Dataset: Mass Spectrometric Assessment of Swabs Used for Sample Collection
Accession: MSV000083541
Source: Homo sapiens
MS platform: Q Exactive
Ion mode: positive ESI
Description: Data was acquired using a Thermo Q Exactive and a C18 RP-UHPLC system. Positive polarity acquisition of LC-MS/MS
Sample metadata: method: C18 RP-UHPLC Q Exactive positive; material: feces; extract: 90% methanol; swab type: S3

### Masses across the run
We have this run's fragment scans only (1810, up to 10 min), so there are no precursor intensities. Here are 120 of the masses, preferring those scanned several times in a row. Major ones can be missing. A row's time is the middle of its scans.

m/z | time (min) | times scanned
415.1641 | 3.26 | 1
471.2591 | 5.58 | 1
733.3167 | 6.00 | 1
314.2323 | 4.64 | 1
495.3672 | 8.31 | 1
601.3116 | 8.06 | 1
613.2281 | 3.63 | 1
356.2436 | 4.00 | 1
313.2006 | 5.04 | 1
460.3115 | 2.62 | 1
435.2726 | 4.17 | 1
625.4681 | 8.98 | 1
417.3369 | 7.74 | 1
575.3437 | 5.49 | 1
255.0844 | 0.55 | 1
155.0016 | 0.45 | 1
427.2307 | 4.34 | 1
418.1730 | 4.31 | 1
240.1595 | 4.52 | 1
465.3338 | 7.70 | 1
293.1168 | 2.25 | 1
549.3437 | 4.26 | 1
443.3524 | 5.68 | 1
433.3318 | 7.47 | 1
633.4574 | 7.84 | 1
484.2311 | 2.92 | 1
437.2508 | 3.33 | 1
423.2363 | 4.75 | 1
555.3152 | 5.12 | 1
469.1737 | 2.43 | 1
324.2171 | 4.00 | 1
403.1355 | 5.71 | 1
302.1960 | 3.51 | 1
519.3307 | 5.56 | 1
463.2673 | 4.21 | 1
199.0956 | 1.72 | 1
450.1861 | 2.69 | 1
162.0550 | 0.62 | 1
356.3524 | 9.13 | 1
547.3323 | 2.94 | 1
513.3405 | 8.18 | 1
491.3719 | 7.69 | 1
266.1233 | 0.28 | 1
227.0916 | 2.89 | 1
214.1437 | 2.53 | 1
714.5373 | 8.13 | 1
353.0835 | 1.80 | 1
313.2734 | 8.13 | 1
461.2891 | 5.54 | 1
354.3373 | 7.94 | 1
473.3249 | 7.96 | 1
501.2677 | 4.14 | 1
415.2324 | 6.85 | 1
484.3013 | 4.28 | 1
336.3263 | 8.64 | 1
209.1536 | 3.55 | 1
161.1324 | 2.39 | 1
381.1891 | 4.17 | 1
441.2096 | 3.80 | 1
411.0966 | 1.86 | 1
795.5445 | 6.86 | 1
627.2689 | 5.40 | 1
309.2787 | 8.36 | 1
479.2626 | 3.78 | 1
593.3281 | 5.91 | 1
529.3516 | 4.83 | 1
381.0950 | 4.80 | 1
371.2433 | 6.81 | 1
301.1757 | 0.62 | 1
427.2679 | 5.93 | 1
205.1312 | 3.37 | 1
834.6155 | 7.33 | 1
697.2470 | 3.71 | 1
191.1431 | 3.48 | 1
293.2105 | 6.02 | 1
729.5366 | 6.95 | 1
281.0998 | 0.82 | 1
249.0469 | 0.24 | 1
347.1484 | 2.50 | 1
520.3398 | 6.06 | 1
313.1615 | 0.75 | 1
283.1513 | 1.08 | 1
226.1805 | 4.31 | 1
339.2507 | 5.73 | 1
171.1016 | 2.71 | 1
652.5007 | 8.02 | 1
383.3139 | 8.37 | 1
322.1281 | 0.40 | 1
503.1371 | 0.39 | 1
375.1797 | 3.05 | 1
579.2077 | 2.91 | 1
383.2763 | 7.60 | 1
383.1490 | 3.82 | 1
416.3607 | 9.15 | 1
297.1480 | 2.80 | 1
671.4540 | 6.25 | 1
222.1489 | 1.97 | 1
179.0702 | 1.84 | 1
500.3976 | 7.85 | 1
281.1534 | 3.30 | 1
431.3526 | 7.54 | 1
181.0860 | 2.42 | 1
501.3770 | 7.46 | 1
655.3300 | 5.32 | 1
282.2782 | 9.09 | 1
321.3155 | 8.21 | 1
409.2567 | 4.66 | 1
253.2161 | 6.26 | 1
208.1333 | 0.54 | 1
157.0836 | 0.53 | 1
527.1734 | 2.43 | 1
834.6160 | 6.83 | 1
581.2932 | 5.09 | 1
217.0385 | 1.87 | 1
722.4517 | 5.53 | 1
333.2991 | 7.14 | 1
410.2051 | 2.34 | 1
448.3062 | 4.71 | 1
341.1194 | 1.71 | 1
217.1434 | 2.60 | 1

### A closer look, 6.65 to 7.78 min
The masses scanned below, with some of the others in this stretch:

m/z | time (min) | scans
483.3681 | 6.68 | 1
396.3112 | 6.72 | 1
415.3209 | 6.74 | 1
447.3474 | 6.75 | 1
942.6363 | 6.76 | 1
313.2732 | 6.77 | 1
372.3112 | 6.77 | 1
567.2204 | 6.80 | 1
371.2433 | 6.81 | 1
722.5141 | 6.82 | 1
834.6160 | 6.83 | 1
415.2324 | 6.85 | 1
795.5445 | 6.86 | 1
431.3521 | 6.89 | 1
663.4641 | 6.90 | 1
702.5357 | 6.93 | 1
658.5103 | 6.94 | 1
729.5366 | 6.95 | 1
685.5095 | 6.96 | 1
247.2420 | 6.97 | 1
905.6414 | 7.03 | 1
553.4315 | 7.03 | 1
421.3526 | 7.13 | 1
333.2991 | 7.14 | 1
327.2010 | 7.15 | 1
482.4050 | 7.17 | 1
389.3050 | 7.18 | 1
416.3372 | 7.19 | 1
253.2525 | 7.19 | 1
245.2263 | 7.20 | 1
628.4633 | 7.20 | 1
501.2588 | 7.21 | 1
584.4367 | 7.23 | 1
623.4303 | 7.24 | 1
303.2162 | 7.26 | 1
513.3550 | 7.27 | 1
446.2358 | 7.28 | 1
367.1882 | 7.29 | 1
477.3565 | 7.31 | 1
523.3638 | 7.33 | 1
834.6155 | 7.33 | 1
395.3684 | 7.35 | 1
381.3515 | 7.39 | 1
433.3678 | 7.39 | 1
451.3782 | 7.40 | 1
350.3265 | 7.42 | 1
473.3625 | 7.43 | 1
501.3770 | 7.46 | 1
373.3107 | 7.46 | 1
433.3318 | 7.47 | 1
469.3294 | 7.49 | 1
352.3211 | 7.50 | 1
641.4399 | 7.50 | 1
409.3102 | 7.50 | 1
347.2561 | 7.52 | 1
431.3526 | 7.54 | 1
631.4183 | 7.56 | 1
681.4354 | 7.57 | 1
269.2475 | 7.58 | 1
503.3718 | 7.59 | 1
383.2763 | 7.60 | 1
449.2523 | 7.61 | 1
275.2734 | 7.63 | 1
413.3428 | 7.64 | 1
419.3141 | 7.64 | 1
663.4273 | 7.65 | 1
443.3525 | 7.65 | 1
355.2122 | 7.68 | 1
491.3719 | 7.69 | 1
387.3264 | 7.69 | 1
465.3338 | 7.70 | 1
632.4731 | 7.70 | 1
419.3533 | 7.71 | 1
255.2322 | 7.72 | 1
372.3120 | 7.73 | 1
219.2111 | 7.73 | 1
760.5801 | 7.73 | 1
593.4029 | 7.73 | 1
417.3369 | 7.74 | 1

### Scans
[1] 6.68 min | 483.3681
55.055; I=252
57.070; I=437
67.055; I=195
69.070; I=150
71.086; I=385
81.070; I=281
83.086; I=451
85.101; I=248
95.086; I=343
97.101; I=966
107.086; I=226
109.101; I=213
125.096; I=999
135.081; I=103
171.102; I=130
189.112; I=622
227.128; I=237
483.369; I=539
Formula only (level 4): C28H50O6, [M+H]+.
Peak assignments:
  483.369: precursor
  227.128: C12H19O4+
  189.112: C9H17O4+
  171.102: C9H15O3+
  135.081: C9H11O+
  109.101: C8H13+
  107.086: C8H11+
  97.101: C7H13+
  95.086: C7H11+
  85.101: C6H13+
  83.086: C6H11+
  81.070: C6H9+
  71.086: C5H11+
  69.070: C5H9+
  67.055: C5H7+
  57.070: C4H9+
  55.055: C4H7+

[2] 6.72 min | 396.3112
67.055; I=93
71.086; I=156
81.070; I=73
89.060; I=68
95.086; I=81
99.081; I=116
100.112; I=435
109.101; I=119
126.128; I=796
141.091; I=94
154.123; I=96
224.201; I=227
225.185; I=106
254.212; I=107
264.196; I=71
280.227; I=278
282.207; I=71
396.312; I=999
Composition C23H42NO4+; not identified further.
Peak assignments:
  396.312: precursor
  282.207: C16H28NO3+ loss of C7H14O
  280.227: C17H30NO2+ loss of C6H12O2
  264.196: C16H26NO2+ loss of C7H16O2
  254.212: C15H28NO2+ loss of C8H14O2
  225.185: C14H25O2+ loss of C9H17NO2
  224.201: C14H26NO+ loss of C9H16O3
  154.123: C9H16NO+
  141.091: C8H13O2+
  126.128: C8H16N+
  109.101: C8H13+
  100.112: C6H14N+
  99.081: C6H11O+
  95.086: C7H11+
  81.070: C6H9+
  71.086: C5H11+
  67.055: C5H7+

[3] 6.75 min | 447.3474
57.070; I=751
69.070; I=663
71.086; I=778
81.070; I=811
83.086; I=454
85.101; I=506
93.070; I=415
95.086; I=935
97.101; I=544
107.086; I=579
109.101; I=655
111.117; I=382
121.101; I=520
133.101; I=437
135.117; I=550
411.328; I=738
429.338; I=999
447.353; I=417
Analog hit: cholestan-6-oxo-3,5-diol (LMST01010126) | CC(C)CCCC(C)C1CCC2C3CC(=O)C4(O)CC(O)CCC4(C)C3CCC12C | [M+H-H2O]+ | delta +46.0055 | +CH2O2. Ion formula C28H47O4+. Treat the relationship as a lead only.
Peak assignments:
  429.338: C28H45O3+ loss of H2O
  411.328: C28H43O2+ loss of 2 H2O
  135.117: C10H15+
  111.117: C8H15+
  109.101: C8H13+
  107.086: C8H11+
  97.101: C7H13+
  95.086: C7H11+
  93.070: C7H9+
  83.086: C6H11+
  81.070: C6H9+
  71.086: C5H11+
  69.070: C5H9+
  57.070: C4H9+

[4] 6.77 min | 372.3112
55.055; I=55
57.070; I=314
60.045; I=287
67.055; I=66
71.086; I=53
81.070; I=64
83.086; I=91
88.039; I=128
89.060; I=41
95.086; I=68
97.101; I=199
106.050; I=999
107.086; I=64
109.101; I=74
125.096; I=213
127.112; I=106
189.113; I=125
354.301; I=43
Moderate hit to Ser-C18:0, C(CC)CCCCCCCCCCCCCCC(=O)NC(CO)C(=O)O; C21H41NO4 as [M+H]+. The formula is firmer than the structure. The spectrum does not place double bonds or branches.
Peak assignments:
  109.101: C8H13+
  106.050: C3H8NO3+
  95.086: C7H11+
  88.039: C3H6NO2+
  81.070: C6H9+
  71.086: C5H11+
  67.055: C5H7+
  60.045: C2H6NO+
  57.070: C4H9+

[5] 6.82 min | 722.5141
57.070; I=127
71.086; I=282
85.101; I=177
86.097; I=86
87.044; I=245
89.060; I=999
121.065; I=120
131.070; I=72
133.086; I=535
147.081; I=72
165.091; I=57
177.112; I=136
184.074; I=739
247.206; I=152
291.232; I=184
Level 4: C41H73NO7P+.
Peak assignments:
  291.232: C19H31O2+
  247.206: C17H27O+
  184.074: C5H15NO4P+
  165.091: C10H13O2+
  147.081: C10H11O+
  131.070: C6H11O3+
  121.065: C8H9O+
  87.044: C4H7O2+
  86.097: C5H12N+
  85.101: C6H13+
  71.086: C5H11+
  57.070: C4H9+

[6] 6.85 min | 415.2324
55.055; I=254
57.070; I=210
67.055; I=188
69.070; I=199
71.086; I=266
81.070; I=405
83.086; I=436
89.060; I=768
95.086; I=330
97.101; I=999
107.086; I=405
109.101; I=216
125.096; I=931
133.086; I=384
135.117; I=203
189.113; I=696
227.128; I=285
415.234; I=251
Composition C21H35O8+; not identified further. A better scan would help confirm this.
Peak assignments:
  415.234: precursor
  227.128: C12H19O4+ loss of C9H16O4
  189.113: C9H17O4+
  135.117: C10H15+
  109.101: C8H13+
  107.086: C8H11+
  97.101: C7H13+
  95.086: C7H11+
  89.060: C4H9O2+
  83.086: C6H11+
  81.070: C6H9+
  71.086: C5H11+
  69.070: C5H9+
  67.055: C5H7+
  57.070: C4H9+
  55.055: C4H7+

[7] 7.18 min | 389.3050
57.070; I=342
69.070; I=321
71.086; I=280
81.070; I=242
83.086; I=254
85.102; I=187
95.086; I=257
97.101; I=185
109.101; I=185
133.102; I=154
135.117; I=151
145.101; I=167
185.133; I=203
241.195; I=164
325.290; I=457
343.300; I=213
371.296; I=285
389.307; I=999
Composition C25H41O3+; not identified further.
Peak assignments:
  389.307: precursor
  371.296: C25H39O2+ loss of H2O
  343.300: C24H39O+ loss of CH2O2
  325.290: C24H37+ loss of CH2O2 + H2O
  241.195: C18H25+ loss of C7H16O3
  185.133: C14H17+
  145.101: C11H13+
  135.117: C10H15+
  109.101: C8H13+
  97.101: C7H13+
  95.086: C7H11+
  85.102: C6H13+
  83.086: C6H11+
  81.070: C6H9+
  71.086: C5H11+
  69.070: C5H9+
  57.070: C4H9+

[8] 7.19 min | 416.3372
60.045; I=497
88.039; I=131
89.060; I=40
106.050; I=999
Ion C23H46NO5+, likely [M+H]+ of C23H45NO5; structure open.
Peak assignments:
  106.050: C3H8NO3+
  88.039: C3H6NO2+
  60.045: C2H6NO+
Ranked candidates for C23H45NO5 [M+H]+:
  0.19 CCCCCCCCCCCCCCCCCCC(O)C(=O)NC(CO)C(=O)O (in silico)
  0.05 CCCCCCCCCCCCCCCCCC(O)CC(=O)NC(CO)C(=O)O (in silico)
  0.76 none of these

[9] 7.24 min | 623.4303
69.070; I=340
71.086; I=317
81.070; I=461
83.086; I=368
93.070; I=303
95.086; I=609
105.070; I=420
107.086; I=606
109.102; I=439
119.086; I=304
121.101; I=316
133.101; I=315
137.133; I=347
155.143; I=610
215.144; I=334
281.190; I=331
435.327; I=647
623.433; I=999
Composition C39H59O6+; not identified further.
Peak assignments:
  623.433: precursor
  435.327: C30H43O2+ loss of C9H16O4
  281.190: C20H25O+
  215.144: C15H19O+
  155.143: C10H19O+
  137.133: C10H17+
  119.086: C9H11+
  109.102: C8H13+
  107.086: C8H11+
  105.070: C8H9+
  95.086: C7H11+
  93.070: C7H9+
  83.086: C6H11+
  81.070: C6H9+
  71.086: C5H11+
  69.070: C5H9+

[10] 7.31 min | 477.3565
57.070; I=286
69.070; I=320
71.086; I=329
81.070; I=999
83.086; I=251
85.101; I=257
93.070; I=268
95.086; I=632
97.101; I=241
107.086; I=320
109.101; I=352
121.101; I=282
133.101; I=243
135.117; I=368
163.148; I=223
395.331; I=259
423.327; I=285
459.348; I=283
Ion formula probably C29H49O5+.
Peak assignments:
  459.348: C29H47O4+ loss of H2O
  423.327: C29H43O2+ loss of 3 H2O
  395.331: C28H43O+
  163.148: C12H19+
  135.117: C10H15+
  109.101: C8H13+
  107.086: C8H11+
  97.101: C7H13+
  95.086: C7H11+
  93.070: C7H9+
  85.101: C6H13+
  83.086: C6H11+
  81.070: C6H9+
  71.086: C5H11+
  69.070: C5H9+
  57.070: C4H9+

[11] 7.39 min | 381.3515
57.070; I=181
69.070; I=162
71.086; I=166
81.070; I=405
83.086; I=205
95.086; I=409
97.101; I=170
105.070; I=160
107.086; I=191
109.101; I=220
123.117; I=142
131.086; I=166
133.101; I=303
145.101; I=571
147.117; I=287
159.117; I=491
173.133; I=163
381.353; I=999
Composition C28H45+; not identified further. Likely class: Steroids and steroid derivatives.
Peak assignments:
  381.353: precursor
  173.133: C13H17+
  159.117: C12H15+
  147.117: C11H15+
  145.101: C11H13+
  131.086: C10H11+
  123.117: C9H15+
  109.101: C8H13+
  107.086: C8H11+
  105.070: C8H9+
  97.101: C7H13+
  95.086: C7H11+
  83.086: C6H11+
  81.070: C6H9+
  71.086: C5H11+
  69.070: C5H9+
  57.070: C4H9+

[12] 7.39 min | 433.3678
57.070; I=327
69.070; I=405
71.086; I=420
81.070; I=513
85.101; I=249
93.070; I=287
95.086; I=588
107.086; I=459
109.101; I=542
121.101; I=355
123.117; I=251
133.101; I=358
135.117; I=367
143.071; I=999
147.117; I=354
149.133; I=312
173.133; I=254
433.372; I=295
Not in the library, but it fragments like Cholestan-3-One (CC(C)CCCC(C)C1CCC2C3CCC4CC(=O)CCC4(C)C3CCC12C) offset by +46.0055 = +CH2O2. Formula C28H48O3, [M+H]+. The formula is firmer than the structure.
Peak assignments:
  433.372: precursor
  173.133: C13H17+
  149.133: C11H17+
  147.117: C11H15+
  135.117: C10H15+
  123.117: C9H15+
  109.101: C8H13+
  107.086: C8H11+
  95.086: C7H11+
  93.070: C7H9+
  85.101: C6H13+
  81.070: C6H9+
  71.086: C5H11+
  69.070: C5H9+
  57.070: C4H9+

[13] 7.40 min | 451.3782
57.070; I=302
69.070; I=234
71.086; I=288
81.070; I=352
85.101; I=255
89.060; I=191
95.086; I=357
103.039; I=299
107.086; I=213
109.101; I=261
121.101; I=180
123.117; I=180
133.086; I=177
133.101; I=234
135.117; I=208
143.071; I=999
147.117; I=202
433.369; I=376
Composition C28H51O4+; not identified further. Another ion of the same compound would help confirm this.
Peak assignments:
  433.369: C28H49O3+ loss of H2O
  147.117: C11H15+
  143.071: C7H11O3+
  135.117: C10H15+
  123.117: C9H15+
  109.101: C8H13+
  107.086: C8H11+
  103.039: C4H7O3+
  95.086: C7H11+
  85.101: C6H13+
  81.070: C6H9+
  71.086: C5H11+
  69.070: C5H9+
  57.070: C4H9+

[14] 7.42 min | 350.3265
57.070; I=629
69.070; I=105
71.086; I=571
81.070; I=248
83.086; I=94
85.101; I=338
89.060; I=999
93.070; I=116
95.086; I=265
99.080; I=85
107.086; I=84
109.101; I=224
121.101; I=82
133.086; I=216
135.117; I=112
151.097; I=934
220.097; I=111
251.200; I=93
Ion C19H44NO4+, likely [M+NH4]+ of C19H40O4; structure open. Likely class: Organooxygen compounds.
Peak assignments:
  151.097: C6H15O4+ loss of C13H29N
  135.117: C10H15+
  109.101: C8H13+
  107.086: C8H11+
  99.080: C6H11O+
  95.086: C7H11+
  93.070: C7H9+
  85.101: C6H13+
  83.086: C6H11+
  81.070: C6H9+
  71.086: C5H11+
  69.070: C5H9+
  57.070: C4H9+
Ranked candidates for C19H40O4 [M+NH4]+:
  0.44 2-[2-(2-tridecoxyethoxy)ethoxy]ethanol, CCCCCCCCCCCCCOCCOCCOCCO
  0.04 2-[2-[2-(11-methyldodecoxy)ethoxy]ethoxy]ethanol, CC(C)CCCCCCCCCCOCCOCCOCCO
  0.52 none of these

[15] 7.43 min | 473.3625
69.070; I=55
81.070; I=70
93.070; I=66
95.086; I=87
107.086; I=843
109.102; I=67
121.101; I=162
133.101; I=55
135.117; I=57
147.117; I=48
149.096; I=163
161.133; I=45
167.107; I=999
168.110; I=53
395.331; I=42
Composition C30H49O4+; not identified further.
Peak assignments:
  395.331: C28H43O+ loss of C2H6O3
  167.107: C10H15O2+
  161.133: C12H17+
  149.096: C10H13O+
  147.117: C11H15+
  135.117: C10H15+
  109.102: C8H13+
  107.086: C8H11+
  95.086: C7H11+
  93.070: C7H9+
  81.070: C6H9+
  69.070: C5H9+

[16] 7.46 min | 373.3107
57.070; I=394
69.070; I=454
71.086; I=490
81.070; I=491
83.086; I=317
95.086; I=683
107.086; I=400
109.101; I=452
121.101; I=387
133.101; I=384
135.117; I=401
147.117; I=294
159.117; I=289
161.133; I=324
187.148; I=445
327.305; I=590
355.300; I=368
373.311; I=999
Ion formula probably C25H41O2+.
Peak assignments:
  373.311: precursor
  355.300: C25H39O+ loss of H2O
  327.305: C24H39+ loss of CH2O2
  187.148: C14H19+ loss of C11H22O2
  161.133: C12H17+
  159.117: C12H15+
  147.117: C11H15+
  135.117: C10H15+
  109.101: C8H13+
  107.086: C8H11+
  95.086: C7H11+
  83.086: C6H11+
  81.070: C6H9+
  71.086: C5H11+
  69.070: C5H9+
  57.070: C4H9+

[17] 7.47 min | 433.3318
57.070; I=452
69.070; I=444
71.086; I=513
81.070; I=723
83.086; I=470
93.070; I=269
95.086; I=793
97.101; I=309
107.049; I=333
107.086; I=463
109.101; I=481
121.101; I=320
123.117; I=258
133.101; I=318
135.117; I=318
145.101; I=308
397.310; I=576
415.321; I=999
Level 3: related to the [M+H-H2O]+ ion of cholestan-6-oxo-3,5-diol (LMST01010126), CC(C)CCCC(C)C1CCC2C3CC(=O)C4(O)CC(O)CCC4(C)C3CCC12C, with +O2 (+31.9898 Da). That gives C27H45O4+. Likely change: two more oxygens. The scaffold is a hypothesis.
Peak assignments:
  415.321: C27H43O3+ loss of H2O
  397.310: C27H41O2+ loss of 2 H2O
  145.101: C11H13+
  135.117: C10H15+
  123.117: C9H15+
  109.101: C8H13+
  107.086: C8H11+
  97.101: C7H13+
  95.086: C7H11+
  93.070: C7H9+
  83.086: C6H11+
  81.070: C6H9+
  71.086: C5H11+
  69.070: C5H9+
  57.070: C4H9+

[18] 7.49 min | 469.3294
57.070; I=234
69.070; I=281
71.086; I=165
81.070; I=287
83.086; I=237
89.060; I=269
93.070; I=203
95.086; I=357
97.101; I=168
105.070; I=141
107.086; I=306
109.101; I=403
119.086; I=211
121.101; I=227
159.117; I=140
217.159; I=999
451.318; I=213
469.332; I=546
Level 4: C30H45O4+.
Peak assignments:
  469.332: precursor
  217.159: C15H21O+
  159.117: C12H15+
  119.086: C9H11+
  109.101: C8H13+
  107.086: C8H11+
  105.070: C8H9+
  97.101: C7H13+
  95.086: C7H11+
  93.070: C7H9+
  83.086: C6H11+
  81.070: C6H9+
  71.086: C5H11+
  69.070: C5H9+
  57.070: C4H9+

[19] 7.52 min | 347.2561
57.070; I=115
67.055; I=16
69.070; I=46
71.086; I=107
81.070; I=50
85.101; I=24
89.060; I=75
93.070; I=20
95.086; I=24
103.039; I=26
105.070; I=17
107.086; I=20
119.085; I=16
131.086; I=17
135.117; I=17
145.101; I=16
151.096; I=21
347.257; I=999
Composition C20H36NaO3+; not identified further. Another ion of the same compound would help confirm this.
Peak assignments:
  347.257: precursor
  145.101: C11H13+
  135.117: C10H15+
  131.086: C10H11+
  119.085: C9H11+
  107.086: C8H11+
  105.070: C8H9+
  103.039: C4H7O3+
  95.086: C7H11+
  93.070: C7H9+
  85.101: C6H13+
  81.070: C6H9+
  71.086: C5H11+
  69.070: C5H9+
  67.055: C5H7+
  57.070: C4H9+

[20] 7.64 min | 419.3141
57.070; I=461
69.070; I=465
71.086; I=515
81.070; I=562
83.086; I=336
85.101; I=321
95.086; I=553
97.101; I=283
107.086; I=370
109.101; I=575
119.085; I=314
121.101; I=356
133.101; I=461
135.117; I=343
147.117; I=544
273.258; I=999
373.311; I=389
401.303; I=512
Precursor ion composition C26H43O4+; no structure assigned.
Peak assignments:
  373.311: C25H41O2+ loss of CH2O2
  273.258: C20H33+ loss of C6H10O4
  147.117: C11H15+
  135.117: C10H15+
  119.085: C9H11+
  109.101: C8H13+
  107.086: C8H11+
  97.101: C7H13+
  95.086: C7H11+
  85.101: C6H13+
  83.086: C6H11+
  81.070: C6H9+
  71.086: C5H11+
  69.070: C5H9+
  57.070: C4H9+

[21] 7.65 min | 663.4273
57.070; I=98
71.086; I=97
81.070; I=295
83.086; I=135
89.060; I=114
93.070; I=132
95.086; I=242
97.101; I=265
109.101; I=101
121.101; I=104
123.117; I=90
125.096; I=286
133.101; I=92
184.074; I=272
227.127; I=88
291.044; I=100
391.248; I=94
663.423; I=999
Low-mass fragments fit 123.117 C9H15+, 109.101 C8H13+, 97.101 C7H13+, 95.086 C7H11+, 93.070 C7H9+, 89.060 C4H9O2+, 83.086 C6H11+, 81.070 C6H9+, 71.086 C5H11+, 57.070 C4H9+. Often a marker: 89.060 (polyethylene glycol unit); isomers are possible. Tentative formulas, best first: C42H55N4O3+, score 0.08.

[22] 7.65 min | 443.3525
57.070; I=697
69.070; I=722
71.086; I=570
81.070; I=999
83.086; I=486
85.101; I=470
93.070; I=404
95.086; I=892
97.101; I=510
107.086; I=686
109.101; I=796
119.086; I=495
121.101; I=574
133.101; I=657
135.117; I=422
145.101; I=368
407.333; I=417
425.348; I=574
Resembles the [M+H]+ spectrum of Ergosterol peroxide (CC(C)C(C)C=CC(C)C1CCC2C1(C)CCC1C23C=CC2(CC(O)CCC12C)OO3, m/z 429.3363); the precursor differs by +CH2. Ion C29H47O3+, neutral C29H46O3. The formula is firmer than the structure.
Peak assignments:
  145.101: C11H13+
  135.117: C10H15+
  119.086: C9H11+
  109.101: C8H13+
  107.086: C8H11+
  97.101: C7H13+
  95.086: C7H11+
  93.070: C7H9+
  83.086: C6H11+
  81.070: C6H9+
  71.086: C5H11+
  69.070: C5H9+
  57.070: C4H9+

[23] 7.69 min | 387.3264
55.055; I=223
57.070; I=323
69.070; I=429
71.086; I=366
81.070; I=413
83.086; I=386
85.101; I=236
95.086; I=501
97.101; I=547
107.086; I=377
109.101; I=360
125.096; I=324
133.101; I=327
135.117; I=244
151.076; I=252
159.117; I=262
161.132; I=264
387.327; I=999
Ion formula probably C26H43O2+.
Peak assignments:
  387.327: precursor
  161.132: C12H17+
  159.117: C12H15+
  151.076: C9H11O2+
  135.117: C10H15+
  109.101: C8H13+
  107.086: C8H11+
  97.101: C7H13+
  95.086: C7H11+
  85.101: C6H13+
  83.086: C6H11+
  81.070: C6H9+
  71.086: C5H11+
  69.070: C5H9+
  57.070: C4H9+
  55.055: C4H7+

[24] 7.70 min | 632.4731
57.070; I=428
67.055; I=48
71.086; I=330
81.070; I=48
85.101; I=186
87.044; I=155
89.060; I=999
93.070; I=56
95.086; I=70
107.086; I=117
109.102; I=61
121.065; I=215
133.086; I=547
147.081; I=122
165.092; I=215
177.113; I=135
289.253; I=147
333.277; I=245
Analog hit: Nonoxynol-9 | CCCCCCCCCc1ccc(OCCOCCOCCOCCOCCOCCOCCOCCOCCO)cc1 | [M+NH4]+ | delta -1.9793 | +CH2 -O. Formula C34H62O9, [M+NH4]+. The link is tentative.
Peak assignments:
  289.253: C20H33O+
  165.092: C10H13O2+
  147.081: C10H11O+
  121.065: C8H9O+
  93.070: C7H9+
  87.044: C4H7O2+
  85.101: C6H13+
  71.086: C5H11+
  57.070: C4H9+

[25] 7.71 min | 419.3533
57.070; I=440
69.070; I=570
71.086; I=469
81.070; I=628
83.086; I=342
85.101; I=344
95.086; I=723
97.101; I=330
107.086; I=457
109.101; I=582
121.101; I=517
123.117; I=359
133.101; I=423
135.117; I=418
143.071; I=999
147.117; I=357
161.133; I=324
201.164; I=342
Level 3: related to the [M+H]+ ion of Cholestan-3-One, CC(C)CCCC(C)C1CCC2C3CCC4CC(=O)CCC4(C)C3CCC12C, with +O2 (+31.9898 Da). So [M+H]+ of C27H46O3. The scaffold is a hypothesis.
Peak assignments:
  201.164: C15H21+
  161.133: C12H17+
  147.117: C11H15+
  135.117: C10H15+
  123.117: C9H15+
  109.101: C8H13+
  107.086: C8H11+
  97.101: C7H13+
  95.086: C7H11+
  85.101: C6H13+
  83.086: C6H11+
  81.070: C6H9+
  71.086: C5H11+
  69.070: C5H9+
  57.070: C4H9+

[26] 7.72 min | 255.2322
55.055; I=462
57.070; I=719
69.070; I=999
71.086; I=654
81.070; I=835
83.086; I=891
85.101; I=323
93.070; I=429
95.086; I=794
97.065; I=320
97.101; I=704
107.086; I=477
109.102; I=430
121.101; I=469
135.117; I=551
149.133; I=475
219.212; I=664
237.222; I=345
Composition C16H31O2+; not identified further.
Peak assignments:
  237.222: C16H29O+ loss of H2O
  219.212: C16H27+ loss of 2 H2O
  135.117: C10H15+
  109.102: C8H13+ loss of C8H18O2
  107.086: C8H11+
  97.101: C7H13+ loss of C9H18O2
  97.065: C6H9O+ loss of C10H22O
  95.086: C7H11+ loss of C9H20O2
  93.070: C7H9+
  85.101: C6H13+ loss of C10H18O2
  83.086: C6H11+ loss of C10H20O2
  81.070: C6H9+ loss of C10H22O2
  71.086: C5H11+ loss of C11H20O2
  69.070: C5H9+ loss of C11H22O2
  57.070: C4H9+ loss of C12H22O2
  55.055: C4H7+

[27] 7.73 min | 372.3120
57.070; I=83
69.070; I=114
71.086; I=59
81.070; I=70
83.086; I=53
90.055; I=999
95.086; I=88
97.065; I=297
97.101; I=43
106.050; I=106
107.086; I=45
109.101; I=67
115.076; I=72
Composition C21H42NO4+; not identified further. Likely class: Carboxylic acids and derivatives.
Peak assignments:
  115.076: C6H11O2+
  109.101: C8H13+
  107.086: C8H11+
  106.050: C3H8NO3+
  97.101: C7H13+
  97.065: C6H9O+
  95.086: C7H11+
  90.055: C3H8NO2+
  83.086: C6H11+
  81.070: C6H9+
  71.086: C5H11+
  69.070: C5H9+
  57.070: C4H9+

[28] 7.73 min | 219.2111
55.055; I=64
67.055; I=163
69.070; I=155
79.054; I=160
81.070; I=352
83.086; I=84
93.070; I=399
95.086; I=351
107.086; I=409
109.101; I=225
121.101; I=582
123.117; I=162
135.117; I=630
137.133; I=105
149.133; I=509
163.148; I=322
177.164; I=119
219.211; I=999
Composition C16H27+; not identified further.
Peak assignments:
  219.211: precursor
  177.164: C13H21+ loss of C3H6
  163.148: C12H19+ loss of C4H8
  149.133: C11H17+ loss of C5H10
  137.133: C10H17+ loss of C6H10
  135.117: C10H15+ loss of C6H12
  123.117: C9H15+ loss of C7H12
  109.101: C8H13+ loss of C8H14
  107.086: C8H11+ loss of C8H16
  95.086: C7H11+ loss of C9H16
  93.070: C7H9+ loss of C9H18
  83.086: C6H11+ loss of C10H16
  81.070: C6H9+ loss of C10H18
  79.054: C6H7+ loss of C10H20
  69.070: C5H9+ loss of C11H18
  67.055: C5H7+ loss of C11H20
  55.055: C4H7+ loss of C12H20

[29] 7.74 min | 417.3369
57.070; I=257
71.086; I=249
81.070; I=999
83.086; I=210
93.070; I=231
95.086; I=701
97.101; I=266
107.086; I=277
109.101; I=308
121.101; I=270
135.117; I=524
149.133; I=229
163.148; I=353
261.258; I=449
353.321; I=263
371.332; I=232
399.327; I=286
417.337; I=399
Composition C27H45O3+; not identified further.
Peak assignments:
  417.337: precursor
  399.327: C27H43O2+ loss of H2O
  371.332: C26H43O+ loss of CH2O2
  353.321: C26H41+ loss of CH2O2 + H2O
  261.258: C19H33+ loss of C8H12O3
  163.148: C12H19+
  149.133: C11H17+
  135.117: C10H15+
  109.101: C8H13+
  107.086: C8H11+
  97.101: C7H13+
  95.086: C7H11+
  93.070: C7H9+
  83.086: C6H11+
  81.070: C6H9+
  71.086: C5H11+
  57.070: C4H9+
Ranked candidates for C27H44O3 [M+H]+:
  0.06 Calcitriol, C=C1C(=CC=C2CCCC3(C)C2CCC3C(C)CCCC(C)(C)O)CC(O)CC1O
  0.05 CC(C)CCCC(C)C1CCC2C3COC(=O)C4CC(=O)CCC4(C)C3CCC12C
  0.04 C=C1CCC(O)C(O)C1=CC=C1CCCC2(C)C1CCC2C(C)CCCC(C)(C)O
  0.85 none of these

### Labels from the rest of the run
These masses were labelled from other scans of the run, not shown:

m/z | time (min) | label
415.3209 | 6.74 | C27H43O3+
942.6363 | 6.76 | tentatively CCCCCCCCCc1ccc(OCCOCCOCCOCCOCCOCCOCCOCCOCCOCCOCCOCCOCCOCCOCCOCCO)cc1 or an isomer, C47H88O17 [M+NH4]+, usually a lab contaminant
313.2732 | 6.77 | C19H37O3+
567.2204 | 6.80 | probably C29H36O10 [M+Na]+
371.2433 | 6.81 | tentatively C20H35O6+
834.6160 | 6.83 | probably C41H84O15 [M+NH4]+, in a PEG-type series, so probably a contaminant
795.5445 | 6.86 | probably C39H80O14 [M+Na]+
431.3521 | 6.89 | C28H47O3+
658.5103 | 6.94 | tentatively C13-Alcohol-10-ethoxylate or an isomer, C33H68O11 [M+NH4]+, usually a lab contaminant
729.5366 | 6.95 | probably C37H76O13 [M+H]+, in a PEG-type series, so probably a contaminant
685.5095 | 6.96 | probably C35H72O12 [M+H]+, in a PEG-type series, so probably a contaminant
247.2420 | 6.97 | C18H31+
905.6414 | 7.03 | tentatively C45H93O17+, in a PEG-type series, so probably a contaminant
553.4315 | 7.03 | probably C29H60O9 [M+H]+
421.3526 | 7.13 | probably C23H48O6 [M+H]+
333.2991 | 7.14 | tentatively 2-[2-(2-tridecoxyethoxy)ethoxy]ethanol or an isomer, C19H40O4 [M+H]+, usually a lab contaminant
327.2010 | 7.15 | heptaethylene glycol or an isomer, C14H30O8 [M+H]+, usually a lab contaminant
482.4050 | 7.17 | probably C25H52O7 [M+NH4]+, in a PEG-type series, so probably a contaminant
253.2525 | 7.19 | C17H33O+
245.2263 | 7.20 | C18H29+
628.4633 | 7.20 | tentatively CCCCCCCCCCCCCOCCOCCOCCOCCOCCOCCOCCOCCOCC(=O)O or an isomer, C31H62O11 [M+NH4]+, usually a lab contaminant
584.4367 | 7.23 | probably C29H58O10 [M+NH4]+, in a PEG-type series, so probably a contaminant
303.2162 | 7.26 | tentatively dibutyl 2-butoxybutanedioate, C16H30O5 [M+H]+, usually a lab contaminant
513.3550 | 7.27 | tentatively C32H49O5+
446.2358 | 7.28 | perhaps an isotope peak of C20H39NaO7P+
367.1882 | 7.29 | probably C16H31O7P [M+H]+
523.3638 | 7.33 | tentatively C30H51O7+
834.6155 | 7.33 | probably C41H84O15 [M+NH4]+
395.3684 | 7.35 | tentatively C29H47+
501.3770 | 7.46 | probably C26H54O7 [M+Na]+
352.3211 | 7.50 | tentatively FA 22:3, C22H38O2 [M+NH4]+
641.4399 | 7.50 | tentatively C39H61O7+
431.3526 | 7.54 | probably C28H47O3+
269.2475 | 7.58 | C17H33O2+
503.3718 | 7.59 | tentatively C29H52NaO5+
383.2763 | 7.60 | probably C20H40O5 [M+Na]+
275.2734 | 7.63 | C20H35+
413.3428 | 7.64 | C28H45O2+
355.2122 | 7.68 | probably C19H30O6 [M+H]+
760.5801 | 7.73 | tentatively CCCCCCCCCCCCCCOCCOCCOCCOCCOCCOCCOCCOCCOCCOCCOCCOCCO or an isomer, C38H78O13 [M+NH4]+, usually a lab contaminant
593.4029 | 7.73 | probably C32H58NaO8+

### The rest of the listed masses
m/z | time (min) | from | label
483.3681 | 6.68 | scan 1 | probably C28H50O6 [M+H]+
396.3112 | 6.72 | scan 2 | C23H42NO4+
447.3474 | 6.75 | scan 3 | C28H47O4+
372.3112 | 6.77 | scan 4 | tentatively Ser-C18:0 or an isomer, C21H41NO4 [M+H]+
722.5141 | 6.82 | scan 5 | C41H73NO7P+
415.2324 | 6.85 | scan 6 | probably C21H35O8+
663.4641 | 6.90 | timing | probably [M+Na]+ of the molecule that gives 658.5103 (tentatively C13-Alcohol-10-ethoxylate or an isomer), usually a lab contaminant
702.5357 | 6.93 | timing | probably [M+NH4]+ of the molecule that gives 685.5095 (C35H72O12), in a PEG-type series, so probably a contaminant
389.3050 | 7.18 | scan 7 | C25H41O3+
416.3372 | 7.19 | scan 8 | probably C23H45NO5 [M+H]+
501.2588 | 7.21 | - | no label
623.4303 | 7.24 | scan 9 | C39H59O6+
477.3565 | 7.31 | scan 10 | tentatively C29H49O5+
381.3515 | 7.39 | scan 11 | C28H45+
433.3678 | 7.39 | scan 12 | probably C28H48O3 [M+H]+
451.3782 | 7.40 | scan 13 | probably C28H51O4+
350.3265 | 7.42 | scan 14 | probably C19H40O4 [M+NH4]+
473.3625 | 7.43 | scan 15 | C30H49O4+
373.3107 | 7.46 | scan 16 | tentatively C25H41O2+
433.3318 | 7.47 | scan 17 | C27H45O4+
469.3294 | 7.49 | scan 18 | C30H45O4+
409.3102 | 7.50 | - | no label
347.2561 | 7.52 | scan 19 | probably C20H36NaO3+
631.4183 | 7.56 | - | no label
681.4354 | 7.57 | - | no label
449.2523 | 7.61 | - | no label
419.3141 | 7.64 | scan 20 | C26H43O4+
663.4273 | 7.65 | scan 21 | no label
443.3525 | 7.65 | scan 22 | probably C29H46O3 [M+H]+
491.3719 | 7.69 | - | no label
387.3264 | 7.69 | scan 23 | tentatively C26H43O2+
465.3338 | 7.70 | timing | probably [M+Na]+ of the molecule that gives 443.3525 (C29H46O3)
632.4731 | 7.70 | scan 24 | probably C34H62O9 [M+NH4]+
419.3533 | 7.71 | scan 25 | probably C27H46O3 [M+H]+
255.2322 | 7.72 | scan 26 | C16H31O2+
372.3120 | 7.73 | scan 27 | C21H42NO4+
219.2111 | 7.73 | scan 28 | C16H27+
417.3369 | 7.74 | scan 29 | C27H45O3+

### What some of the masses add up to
- At 6.94 min, 2 masses probably come from one molecule, tentatively C13-Alcohol-10-ethoxylate or an isomer (C33H68O11), usually a lab contaminant: 658.5103 [M+NH4]+ and 663.4641 [M+Na]+.
- At 6.96 min, 2 masses probably come from one molecule, C35H72O12, in a PEG-type series, so probably a contaminant: 685.5095 [M+H]+ and 702.5357 [M+NH4]+.
- At 7.65 min, 2 masses probably come from one molecule, C29H46O3: 443.3525 [M+H]+ and 465.3338 [M+Na]+.